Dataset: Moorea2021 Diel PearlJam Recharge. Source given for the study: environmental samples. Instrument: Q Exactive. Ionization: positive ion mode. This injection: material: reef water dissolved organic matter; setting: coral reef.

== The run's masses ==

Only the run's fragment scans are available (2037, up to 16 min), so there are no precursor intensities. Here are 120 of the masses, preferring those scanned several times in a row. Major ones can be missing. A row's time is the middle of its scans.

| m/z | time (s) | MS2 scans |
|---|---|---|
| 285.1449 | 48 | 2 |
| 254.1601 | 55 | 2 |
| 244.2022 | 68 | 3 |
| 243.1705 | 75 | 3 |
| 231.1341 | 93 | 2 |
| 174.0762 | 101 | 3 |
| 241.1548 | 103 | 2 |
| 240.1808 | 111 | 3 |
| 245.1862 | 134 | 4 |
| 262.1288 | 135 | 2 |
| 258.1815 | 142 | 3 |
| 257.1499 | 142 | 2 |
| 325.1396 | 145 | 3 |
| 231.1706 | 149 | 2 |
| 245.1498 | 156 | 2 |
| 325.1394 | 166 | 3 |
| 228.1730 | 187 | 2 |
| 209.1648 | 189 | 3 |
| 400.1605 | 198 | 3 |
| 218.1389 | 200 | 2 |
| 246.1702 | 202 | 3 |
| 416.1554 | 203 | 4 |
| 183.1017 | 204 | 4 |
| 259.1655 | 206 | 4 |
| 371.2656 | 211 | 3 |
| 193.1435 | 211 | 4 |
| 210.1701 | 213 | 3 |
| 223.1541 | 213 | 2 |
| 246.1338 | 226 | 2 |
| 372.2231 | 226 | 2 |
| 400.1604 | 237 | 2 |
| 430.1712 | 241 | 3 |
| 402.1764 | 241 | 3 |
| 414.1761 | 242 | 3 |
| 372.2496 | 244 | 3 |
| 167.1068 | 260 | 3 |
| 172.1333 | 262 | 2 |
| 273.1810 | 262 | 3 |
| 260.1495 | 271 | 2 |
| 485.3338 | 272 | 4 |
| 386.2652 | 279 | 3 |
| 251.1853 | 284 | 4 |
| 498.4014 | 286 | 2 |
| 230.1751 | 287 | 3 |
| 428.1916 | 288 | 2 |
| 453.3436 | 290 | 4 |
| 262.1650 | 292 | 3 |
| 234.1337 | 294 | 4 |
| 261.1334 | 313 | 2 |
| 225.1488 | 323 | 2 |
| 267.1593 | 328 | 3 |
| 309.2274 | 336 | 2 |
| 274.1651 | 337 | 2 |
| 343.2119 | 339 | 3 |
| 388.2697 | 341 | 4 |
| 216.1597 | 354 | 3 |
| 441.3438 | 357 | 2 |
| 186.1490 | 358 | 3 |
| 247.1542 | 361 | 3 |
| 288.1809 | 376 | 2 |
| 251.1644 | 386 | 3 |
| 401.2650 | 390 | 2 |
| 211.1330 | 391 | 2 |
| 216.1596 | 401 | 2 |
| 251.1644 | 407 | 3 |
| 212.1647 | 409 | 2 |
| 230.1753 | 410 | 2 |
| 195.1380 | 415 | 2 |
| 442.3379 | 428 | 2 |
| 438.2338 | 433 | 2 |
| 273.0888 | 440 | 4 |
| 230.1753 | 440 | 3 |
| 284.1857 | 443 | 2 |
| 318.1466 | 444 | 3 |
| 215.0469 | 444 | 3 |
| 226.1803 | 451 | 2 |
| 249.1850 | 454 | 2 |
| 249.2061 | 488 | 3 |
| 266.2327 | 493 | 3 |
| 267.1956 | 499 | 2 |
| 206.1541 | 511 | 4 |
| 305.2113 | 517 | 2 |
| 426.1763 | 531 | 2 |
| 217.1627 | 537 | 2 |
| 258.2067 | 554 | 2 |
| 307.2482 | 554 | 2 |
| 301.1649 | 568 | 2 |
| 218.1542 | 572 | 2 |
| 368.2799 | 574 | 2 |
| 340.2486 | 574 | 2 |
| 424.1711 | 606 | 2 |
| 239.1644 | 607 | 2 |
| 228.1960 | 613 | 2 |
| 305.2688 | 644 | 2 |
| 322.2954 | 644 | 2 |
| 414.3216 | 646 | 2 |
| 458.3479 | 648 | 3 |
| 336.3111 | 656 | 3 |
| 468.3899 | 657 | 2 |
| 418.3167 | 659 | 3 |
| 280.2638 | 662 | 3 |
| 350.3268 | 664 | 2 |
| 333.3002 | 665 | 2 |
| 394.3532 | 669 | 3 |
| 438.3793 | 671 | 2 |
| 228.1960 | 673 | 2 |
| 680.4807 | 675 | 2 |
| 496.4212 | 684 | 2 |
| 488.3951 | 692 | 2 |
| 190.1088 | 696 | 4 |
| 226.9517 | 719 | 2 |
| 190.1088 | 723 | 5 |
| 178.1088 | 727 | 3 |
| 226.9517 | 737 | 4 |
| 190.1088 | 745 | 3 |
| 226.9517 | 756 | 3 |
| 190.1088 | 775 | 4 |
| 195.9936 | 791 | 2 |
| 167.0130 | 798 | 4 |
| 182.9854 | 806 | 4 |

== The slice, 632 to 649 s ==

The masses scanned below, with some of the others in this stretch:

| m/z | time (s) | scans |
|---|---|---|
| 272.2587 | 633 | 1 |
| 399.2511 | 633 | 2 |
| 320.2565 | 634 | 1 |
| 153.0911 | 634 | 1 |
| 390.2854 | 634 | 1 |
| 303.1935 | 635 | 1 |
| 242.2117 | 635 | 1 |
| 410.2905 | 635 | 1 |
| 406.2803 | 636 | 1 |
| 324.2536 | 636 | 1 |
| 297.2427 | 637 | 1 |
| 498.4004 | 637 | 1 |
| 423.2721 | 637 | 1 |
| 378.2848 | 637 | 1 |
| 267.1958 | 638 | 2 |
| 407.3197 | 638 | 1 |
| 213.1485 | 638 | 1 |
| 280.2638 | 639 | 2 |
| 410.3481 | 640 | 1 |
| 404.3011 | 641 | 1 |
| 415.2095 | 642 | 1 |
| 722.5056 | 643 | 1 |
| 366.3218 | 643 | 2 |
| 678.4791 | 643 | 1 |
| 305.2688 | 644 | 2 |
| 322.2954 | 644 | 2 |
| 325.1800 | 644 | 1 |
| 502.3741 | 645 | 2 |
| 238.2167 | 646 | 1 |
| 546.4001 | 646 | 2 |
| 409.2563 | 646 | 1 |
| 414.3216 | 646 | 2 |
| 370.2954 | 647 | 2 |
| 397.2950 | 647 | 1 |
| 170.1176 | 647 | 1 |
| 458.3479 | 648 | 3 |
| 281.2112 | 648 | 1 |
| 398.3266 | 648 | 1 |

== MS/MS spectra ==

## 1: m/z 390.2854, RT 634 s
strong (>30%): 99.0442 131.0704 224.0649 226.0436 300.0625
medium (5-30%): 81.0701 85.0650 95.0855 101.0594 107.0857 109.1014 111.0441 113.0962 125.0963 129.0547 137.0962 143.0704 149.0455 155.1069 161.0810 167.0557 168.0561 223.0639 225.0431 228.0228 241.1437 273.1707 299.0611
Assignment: C20H40NO6+; most likely C20H36O6 as [M+NH4]+. No structure assigned.
Annotated peaks: 81.0701: C6H9+; 85.0650: C5H9O+; 95.0855: C7H11+; 99.0442: C5H7O2+; 101.0594: C5H9O2+; 107.0857: C8H11+; 109.1014: C8H13+; 111.0441: C6H7O2+; 113.0962: C7H13O+; 125.0963: C8H13O+; 129.0547: C6H9O3+; 131.0704: C6H11O3+; 137.0962: C9H13O+; 143.0704: C7H11O3+; 149.0455: C5H9O5+; 155.1069: C9H15O2+; 161.0810: C7H13O4+; 167.0557: C5H11O6+; 273.1707: C14H25O5+

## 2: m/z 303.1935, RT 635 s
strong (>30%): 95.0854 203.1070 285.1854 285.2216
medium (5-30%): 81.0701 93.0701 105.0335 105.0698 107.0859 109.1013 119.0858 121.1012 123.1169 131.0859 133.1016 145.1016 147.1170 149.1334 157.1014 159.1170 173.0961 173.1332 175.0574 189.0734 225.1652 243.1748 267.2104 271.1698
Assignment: Composition C17H28NaO3+; not identified further. This ion alone may not settle the call.
Annotated peaks: 81.0701: C6H9+; 93.0701: C7H9+; 95.0854: C7H11+; 105.0335: C7H5O+; 105.0698: C8H9+; 107.0859: C8H11+; 109.1013: C8H13+; 119.0858: C9H11+; 121.1012: C9H13+; 123.1169: C9H15+; 131.0859: C10H11+; 133.1016: C10H13+; 145.1016: C11H13+; 147.1170: C11H15+; 149.1334: C11H17+; 157.1014: C12H13+; 159.1170: C12H15+; 173.1332: C13H17+; 243.1748: C17H23O+

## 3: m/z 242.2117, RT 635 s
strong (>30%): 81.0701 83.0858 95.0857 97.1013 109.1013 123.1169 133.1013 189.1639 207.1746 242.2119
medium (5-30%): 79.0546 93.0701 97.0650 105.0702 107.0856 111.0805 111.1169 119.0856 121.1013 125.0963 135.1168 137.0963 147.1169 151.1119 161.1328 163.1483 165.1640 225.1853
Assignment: Composition C14H28NO2+; not identified further.
Annotated peaks: 79.0546: C6H7+; 81.0701: C6H9+; 83.0858: C6H11+; 93.0701: C7H9+; 95.0857: C7H11+; 97.0650: C6H9O+; 97.1013: C7H13+; 105.0702: C8H9+; 107.0856: C8H11+; 109.1013: C8H13+; 111.0805: C7H11O+; 111.1169: C8H15+; 119.0856: C9H11+; 121.1013: C9H13+; 123.1169: C9H15+; 125.0963: C8H13O+; 133.1013: C10H13+; 147.1169: C11H15+; 161.1328: C12H17+; 163.1483: C12H19+; 165.1640: C12H21+ (C2H7NO2 lost); 189.1639: C14H21+ (2 H2O + NH3 lost); 207.1746: C14H23O+ (H2O + NH3 lost); 225.1853: C14H25O2+ (NH3 lost); 242.2119: C14H28NO2+ (precursor)

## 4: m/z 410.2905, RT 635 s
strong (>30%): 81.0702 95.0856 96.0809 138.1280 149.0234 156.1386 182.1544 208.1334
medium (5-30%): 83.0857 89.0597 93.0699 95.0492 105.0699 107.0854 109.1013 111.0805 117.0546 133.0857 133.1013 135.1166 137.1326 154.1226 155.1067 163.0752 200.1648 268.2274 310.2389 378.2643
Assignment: Tentative composition C23H40NO5+.
Annotated peaks: 81.0702: C6H9+; 83.0857: C6H11+; 93.0699: C7H9+; 95.0492: C6H7O+; 95.0856: C7H11+; 96.0809: C6H10N+; 105.0699: C8H9+; 107.0854: C8H11+; 109.1013: C8H13+; 111.0805: C7H11O+; 117.0546: C5H9O3+; 133.1013: C10H13+; 135.1166: C10H15+; 137.1326: C10H17+; 138.1280: C9H16N+; 149.0234: C8H5O3+; 154.1226: C9H16NO+; 155.1067: C9H15O2+; 156.1386: C9H18NO+; 163.0752: C10H11O2+; 182.1544: C11H20NO+; 200.1648: C11H22NO2+; 208.1334: C12H18NO2+; 268.2274: C16H30NO2+; 310.2389: C18H32NO3+; 378.2643: C22H36NO4+ (CH4O lost)

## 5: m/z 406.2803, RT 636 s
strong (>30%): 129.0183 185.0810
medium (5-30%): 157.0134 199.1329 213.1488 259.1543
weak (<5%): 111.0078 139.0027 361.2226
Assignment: C20H40NO7+; most likely C20H36O7 as [M+NH4]+. No structure assigned. Class: Carboxylic acids and derivatives.
Annotated peaks: 111.0078: C5H3O3+; 129.0183: C5H5O4+; 157.0134: C6H5O5+; 185.0810: C9H13O4+; 199.1329: C11H19O3+; 213.1488: C12H21O3+; 259.1543: C13H23O5+
Ranked candidates for C20H36O7 [M+NH4]+: CCCCCCOC(=O)C(O)(CC(=O)OCCCC)CC(=O)OCCCC: 0.28; CCCCCCOC(=O)CC(O)(CC(=O)OCCCC)C(=O)OCCCC (in silico): 0.15; tributyl 2-ethoxypropane-1,2,3-tricarboxylate, CCCCOC(=O)CC(CC(=O)OCCCC)(OCC)C(=O)OCCCC: 0.04; not listed: 0.53

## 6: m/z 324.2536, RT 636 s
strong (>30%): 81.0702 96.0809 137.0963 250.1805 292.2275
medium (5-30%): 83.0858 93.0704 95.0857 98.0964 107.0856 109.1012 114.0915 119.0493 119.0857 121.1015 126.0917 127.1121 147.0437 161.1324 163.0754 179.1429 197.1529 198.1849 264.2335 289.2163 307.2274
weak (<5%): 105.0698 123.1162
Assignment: Composition C19H34NO3+; not identified further.
Annotated peaks: 81.0702: C6H9+; 83.0858: C6H11+; 93.0704: C7H9+; 95.0857: C7H11+; 96.0809: C6H10N+; 98.0964: C6H12N+; 105.0698: C8H9+; 107.0856: C8H11+; 109.1012: C8H13+; 114.0915: C6H12NO+; 119.0493: C8H7O+; 119.0857: C9H11+; 121.1015: C9H13+; 123.1162: C9H15+; 126.0917: C7H12NO+; 127.1121: C8H15O+; 137.0963: C9H13O+; 147.0437: C9H7O2+; 161.1324: C12H17+; 163.0754: C10H11O2+; 179.1429: C12H19O+; 197.1529: C12H21O2+; 198.1849: C12H24NO+; 250.1805: C15H24NO2+ (C4H10O lost); 264.2335: C17H30NO+ (C2H4O2 lost); 289.2163: C19H29O2+ (H2O + NH3 lost); 292.2275: C18H30NO2+ (CH4O lost); 307.2274: C19H31O3+ (NH3 lost)

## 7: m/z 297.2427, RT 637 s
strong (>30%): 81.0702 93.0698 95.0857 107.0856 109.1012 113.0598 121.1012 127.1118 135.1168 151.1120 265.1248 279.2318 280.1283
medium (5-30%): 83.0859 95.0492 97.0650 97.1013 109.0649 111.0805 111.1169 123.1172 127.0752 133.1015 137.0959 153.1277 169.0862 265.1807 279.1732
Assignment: Composition C18H33O3+; not identified further.
Annotated peaks: 81.0702: C6H9+; 83.0859: C6H11+; 93.0698: C7H9+; 95.0492: C6H7O+; 95.0857: C7H11+; 97.0650: C6H9O+; 97.1013: C7H13+; 107.0856: C8H11+; 109.0649: C7H9O+; 109.1012: C8H13+; 111.0805: C7H11O+; 111.1169: C8H15+; 113.0598: C6H9O2+; 121.1012: C9H13+; 123.1172: C9H15+; 127.0752: C7H11O2+; 127.1118: C8H15O+; 133.1015: C10H13+; 135.1168: C10H15+; 137.0959: C9H13O+; 151.1120: C10H15O+; 153.1277: C10H17O+; 169.0862: C9H13O3+; 279.2318: C18H31O2+ (H2O lost)

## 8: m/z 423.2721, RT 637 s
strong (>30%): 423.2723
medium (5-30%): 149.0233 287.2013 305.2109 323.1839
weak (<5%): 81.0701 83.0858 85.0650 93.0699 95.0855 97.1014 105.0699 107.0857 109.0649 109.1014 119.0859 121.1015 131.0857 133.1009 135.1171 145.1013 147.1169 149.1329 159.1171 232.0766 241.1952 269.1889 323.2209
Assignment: By mass alone: 159.1171 C12H15+, 149.1329 C11H17+, 147.1169 C11H15+, 145.1013 C11H13+, 135.1171 C10H15+, 133.1009 C10H13+, 131.0857 C10H11+, 121.1015 C9H13+, 119.0859 C9H11+, 109.1014 C8H13+, 109.0649 C7H9O+, 107.0857 C8H11+, 105.0699 C8H9+, 97.1014 C7H13+, 95.0855 C7H11+, 93.0699 C7H9+, 85.0650 C5H9O+, 83.0858 C6H11+, 81.0701 C6H9+.

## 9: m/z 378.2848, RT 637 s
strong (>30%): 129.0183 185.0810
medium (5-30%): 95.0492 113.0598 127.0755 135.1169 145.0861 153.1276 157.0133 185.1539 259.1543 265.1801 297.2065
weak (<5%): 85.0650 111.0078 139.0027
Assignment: C19H40NO6+; most likely C19H36O6 as [M+NH4]+. No structure assigned.
Annotated peaks: 95.0492: C6H7O+; 111.0078: C5H3O3+; 113.0598: C6H9O2+; 127.0755: C7H11O2+; 129.0183: C5H5O4+; 135.1169: C10H15+; 145.0861: C7H13O3+; 153.1276: C10H17O+; 185.0810: C9H13O4+; 185.1539: C11H21O2+; 265.1801: C16H25O3+; 297.2065: C17H29O4+

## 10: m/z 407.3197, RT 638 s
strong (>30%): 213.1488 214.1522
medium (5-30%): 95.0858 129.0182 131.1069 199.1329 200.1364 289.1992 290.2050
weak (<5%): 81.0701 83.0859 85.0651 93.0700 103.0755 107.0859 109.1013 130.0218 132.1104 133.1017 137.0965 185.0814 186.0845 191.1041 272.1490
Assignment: Tentative composition C21H44NO6+. What was isolated is the M+1 isotope of that ion.

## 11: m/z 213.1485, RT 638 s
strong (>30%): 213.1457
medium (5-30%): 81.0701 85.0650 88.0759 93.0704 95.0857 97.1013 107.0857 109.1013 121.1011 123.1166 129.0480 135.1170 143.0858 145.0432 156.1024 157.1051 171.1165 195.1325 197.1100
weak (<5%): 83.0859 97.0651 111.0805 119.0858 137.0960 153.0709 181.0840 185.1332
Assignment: By mass alone: 156.1024 C8H14NO2+, 137.0960 C9H13O+, 135.1170 C10H15+, 123.1166 C9H15+, 121.1011 C9H13+, 111.0805 C7H11O+, 109.1013 C8H13+, 107.0857 C8H11+, 97.1013 C7H13+, 97.0651 C6H9O+, 95.0857 C7H11+, 93.0704 C7H9+, 85.0650 C5H9O+, 83.0859 C6H11+, 81.0701 C6H9+.

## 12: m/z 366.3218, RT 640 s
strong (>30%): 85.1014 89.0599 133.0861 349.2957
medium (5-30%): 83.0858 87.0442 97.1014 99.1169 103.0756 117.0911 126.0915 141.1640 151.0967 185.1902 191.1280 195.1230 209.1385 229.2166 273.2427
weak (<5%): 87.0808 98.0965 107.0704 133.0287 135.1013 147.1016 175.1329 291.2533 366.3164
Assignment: C19H44NO5+; most likely C19H40O5 as [M+NH4]+. No structure assigned. Class: Organooxygen compounds.
Annotated peaks: 83.0858: C6H11+; 85.1014: C6H13+; 87.0442: C4H7O2+; 87.0808: C5H11O+; 97.1014: C7H13+; 99.1169: C7H15+; 103.0756: C5H11O2+; 107.0704: C4H11O3+; 117.0911: C6H13O2+; 141.1640: C10H21+; 151.0967: C6H15O4+; 185.1902: C12H25O+; 191.1280: C9H19O4+; 195.1230: C8H19O5+; 209.1385: C9H21O5+; 273.2427: C16H33O3+; 349.2957: C19H41O5+ (NH3 lost)

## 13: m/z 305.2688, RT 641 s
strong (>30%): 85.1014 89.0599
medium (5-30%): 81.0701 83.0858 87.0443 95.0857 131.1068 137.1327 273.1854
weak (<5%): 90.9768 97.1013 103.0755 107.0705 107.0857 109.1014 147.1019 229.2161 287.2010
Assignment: C17H37O4+; most likely C17H36O4 as [M+H]+. No structure assigned. Class: Organooxygen compounds.
Annotated peaks: 81.0701: C6H9+; 83.0858: C6H11+; 85.1014: C6H13+; 87.0443: C4H7O2+; 95.0857: C7H11+; 107.0857: C8H11+; 131.1068: C7H15O2+; 137.1327: C10H17+
Ranked candidates for C17H36O4 [M+H]+: CCCCCCCCCCOCCOCCOCC(C)O (in silico): 0.17; CCCCCCCCCCOCCOCCOCCCO (in silico): 0.03; not listed: 0.80

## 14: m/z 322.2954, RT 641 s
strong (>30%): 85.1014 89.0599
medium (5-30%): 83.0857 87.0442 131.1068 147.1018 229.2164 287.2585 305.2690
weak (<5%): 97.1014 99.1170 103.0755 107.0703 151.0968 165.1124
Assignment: Comes out with scan 13, and the two masses fit one molecule, C17H36O4, as [M+H]+ there and [M+NH4]+ here. That would make the ion C17H40NO4+.
Annotated peaks: 83.0857: C6H11+; 85.1014: C6H13+; 87.0442: C4H7O2+; 131.1068: C7H15O2+; 147.1018: C7H15O3+; 229.2164: C14H29O2+; 287.2585: C17H35O3+ (H2O + NH3 lost); 305.2690: C17H37O4+ (NH3 lost)
Ranked candidates for C17H36O4 [M+NH4]+: CCCCCCCCCCOCCOCCOCC(C)O (in silico): 0.16; not listed: 0.84

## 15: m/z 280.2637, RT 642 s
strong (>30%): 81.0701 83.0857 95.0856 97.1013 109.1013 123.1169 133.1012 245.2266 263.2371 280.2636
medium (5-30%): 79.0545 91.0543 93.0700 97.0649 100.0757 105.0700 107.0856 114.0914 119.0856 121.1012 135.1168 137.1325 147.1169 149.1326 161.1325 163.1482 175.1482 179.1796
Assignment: Composition C18H34NO+; not identified further. Class: Fatty Acyls.
Annotated peaks: 79.0545: C6H7+; 81.0701: C6H9+; 83.0857: C6H11+; 91.0543: C7H7+; 93.0700: C7H9+; 95.0856: C7H11+; 97.0649: C6H9O+; 97.1013: C7H13+; 100.0757: C5H10NO+; 105.0700: C8H9+; 107.0856: C8H11+; 109.1013: C8H13+; 114.0914: C6H12NO+; 119.0856: C9H11+; 121.1012: C9H13+; 123.1169: C9H15+; 133.1012: C10H13+; 135.1168: C10H15+; 137.1325: C10H17+; 147.1169: C11H15+; 149.1326: C11H17+; 163.1482: C12H19+; 179.1796: C13H23+; 245.2266: C18H29+ (H2O + NH3 lost); 263.2371: C18H31O+ (NH3 lost); 280.2636: C18H34NO+ (precursor)

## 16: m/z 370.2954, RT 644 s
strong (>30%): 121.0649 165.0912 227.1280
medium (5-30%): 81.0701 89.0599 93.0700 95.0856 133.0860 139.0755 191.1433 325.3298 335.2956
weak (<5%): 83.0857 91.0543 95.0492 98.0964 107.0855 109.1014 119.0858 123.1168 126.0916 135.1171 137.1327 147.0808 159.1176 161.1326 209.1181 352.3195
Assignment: C21H40NO4+; most likely C21H36O4 as [M+NH4]+. No structure assigned. Class: Phenol ethers.
Annotated peaks: 81.0701: C6H9+; 93.0700: C7H9+; 95.0856: C7H11+; 121.0649: C8H9O+; 139.0755: C8H11O2+; 165.0912: C10H13O2+; 191.1433: C13H19O+; 227.1280: C12H19O4+
Ranked candidates for C21H36O4 [M+NH4]+: CCCCCCC(C)(C)c1ccc(OCCOCCOCCO)cc1: 0.29; not listed: 0.71

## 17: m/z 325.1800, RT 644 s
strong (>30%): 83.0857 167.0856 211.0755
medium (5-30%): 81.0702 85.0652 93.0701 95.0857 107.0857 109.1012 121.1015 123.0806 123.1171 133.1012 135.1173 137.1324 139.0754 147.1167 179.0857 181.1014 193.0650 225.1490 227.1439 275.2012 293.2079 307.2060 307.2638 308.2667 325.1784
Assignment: Composition C21H25O3+; not identified further.
Annotated peaks: 81.0702: C6H9+; 83.0857: C6H11+; 85.0652: C5H9O+; 93.0701: C7H9+; 95.0857: C7H11+; 107.0857: C8H11+; 109.1012: C8H13+; 121.1015: C9H13+; 123.0806: C8H11O+; 123.1171: C9H15+; 133.1012: C10H13+; 135.1173: C10H15+; 137.1324: C10H17+; 139.0754: C8H11O2+; 147.1167: C11H15+; 167.0856: C13H11+; 179.0857: C14H11+; 181.1014: C14H13+; 193.0650: C14H9O+; 211.0755: C14H11O2+; 225.1490: C13H21O3+; 227.1439: C16H19O+ (C5H6O2 lost); 325.1784: C21H25O3+ (precursor)

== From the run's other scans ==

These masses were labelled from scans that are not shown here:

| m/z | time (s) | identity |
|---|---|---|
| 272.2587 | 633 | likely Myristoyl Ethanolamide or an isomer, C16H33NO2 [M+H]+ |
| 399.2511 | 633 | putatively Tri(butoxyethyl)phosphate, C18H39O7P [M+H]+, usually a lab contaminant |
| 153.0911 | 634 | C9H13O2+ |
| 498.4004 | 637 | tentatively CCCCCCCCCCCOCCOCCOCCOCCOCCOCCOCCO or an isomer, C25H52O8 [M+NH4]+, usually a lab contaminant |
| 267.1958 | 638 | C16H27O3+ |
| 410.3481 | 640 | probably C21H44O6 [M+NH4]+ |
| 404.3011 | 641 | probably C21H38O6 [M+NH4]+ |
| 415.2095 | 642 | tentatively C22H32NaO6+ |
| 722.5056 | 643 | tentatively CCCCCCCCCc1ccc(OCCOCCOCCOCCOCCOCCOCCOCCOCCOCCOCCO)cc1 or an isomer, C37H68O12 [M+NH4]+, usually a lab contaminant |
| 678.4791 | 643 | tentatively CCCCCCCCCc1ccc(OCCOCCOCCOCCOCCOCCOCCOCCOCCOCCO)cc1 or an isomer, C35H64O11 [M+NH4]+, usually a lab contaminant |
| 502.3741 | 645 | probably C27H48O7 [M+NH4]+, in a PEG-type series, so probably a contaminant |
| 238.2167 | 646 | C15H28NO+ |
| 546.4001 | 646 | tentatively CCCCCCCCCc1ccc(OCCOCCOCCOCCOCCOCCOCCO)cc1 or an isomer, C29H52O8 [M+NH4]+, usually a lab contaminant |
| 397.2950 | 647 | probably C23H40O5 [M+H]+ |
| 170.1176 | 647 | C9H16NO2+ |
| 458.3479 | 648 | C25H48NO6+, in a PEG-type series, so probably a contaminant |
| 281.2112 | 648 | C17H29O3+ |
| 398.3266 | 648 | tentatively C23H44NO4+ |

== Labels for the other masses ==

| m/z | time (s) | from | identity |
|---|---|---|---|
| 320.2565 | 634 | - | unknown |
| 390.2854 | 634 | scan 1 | probably C20H36O6 [M+NH4]+ |
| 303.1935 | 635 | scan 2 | probably C17H28NaO3+ |
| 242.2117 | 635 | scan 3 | C14H28NO2+ |
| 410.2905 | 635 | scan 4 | tentatively C23H40NO5+ |
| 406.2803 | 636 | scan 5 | probably C20H36O7 [M+NH4]+ |
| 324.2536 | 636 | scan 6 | C19H34NO3+ |
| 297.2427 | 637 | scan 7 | C18H33O3+ |
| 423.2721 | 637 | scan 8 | unknown |
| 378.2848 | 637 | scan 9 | probably C19H36O6 [M+NH4]+ |
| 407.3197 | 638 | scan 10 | perhaps an isotope peak of C21H44NO6+ |
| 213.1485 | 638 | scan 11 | unknown |
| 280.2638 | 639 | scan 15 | C18H34NO+ |
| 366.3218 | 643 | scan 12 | probably C19H40O5 [M+NH4]+ |
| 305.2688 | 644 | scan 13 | probably C17H36O4 [M+H]+ |
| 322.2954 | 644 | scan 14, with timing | probably [M+NH4]+ of the molecule that gives 305.2688 (C17H36O4) |
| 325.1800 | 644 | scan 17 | C21H25O3+ |
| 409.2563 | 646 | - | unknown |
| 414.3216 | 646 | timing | probably [M+NH4]+ of the molecule that gives 397.2950 (C23H40O5) |
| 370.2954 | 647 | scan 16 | probably C21H36O4 [M+NH4]+, in a PEG-type series, so probably a contaminant |

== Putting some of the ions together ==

- At 644 s, 2 masses probably come from one molecule, C17H36O4: 305.2688 [M+H]+ and 322.2954 [M+NH4]+.
- At 647 s, 2 masses probably come from one molecule, C23H40O5: 397.2950 [M+H]+ and 414.3216 [M+NH4]+.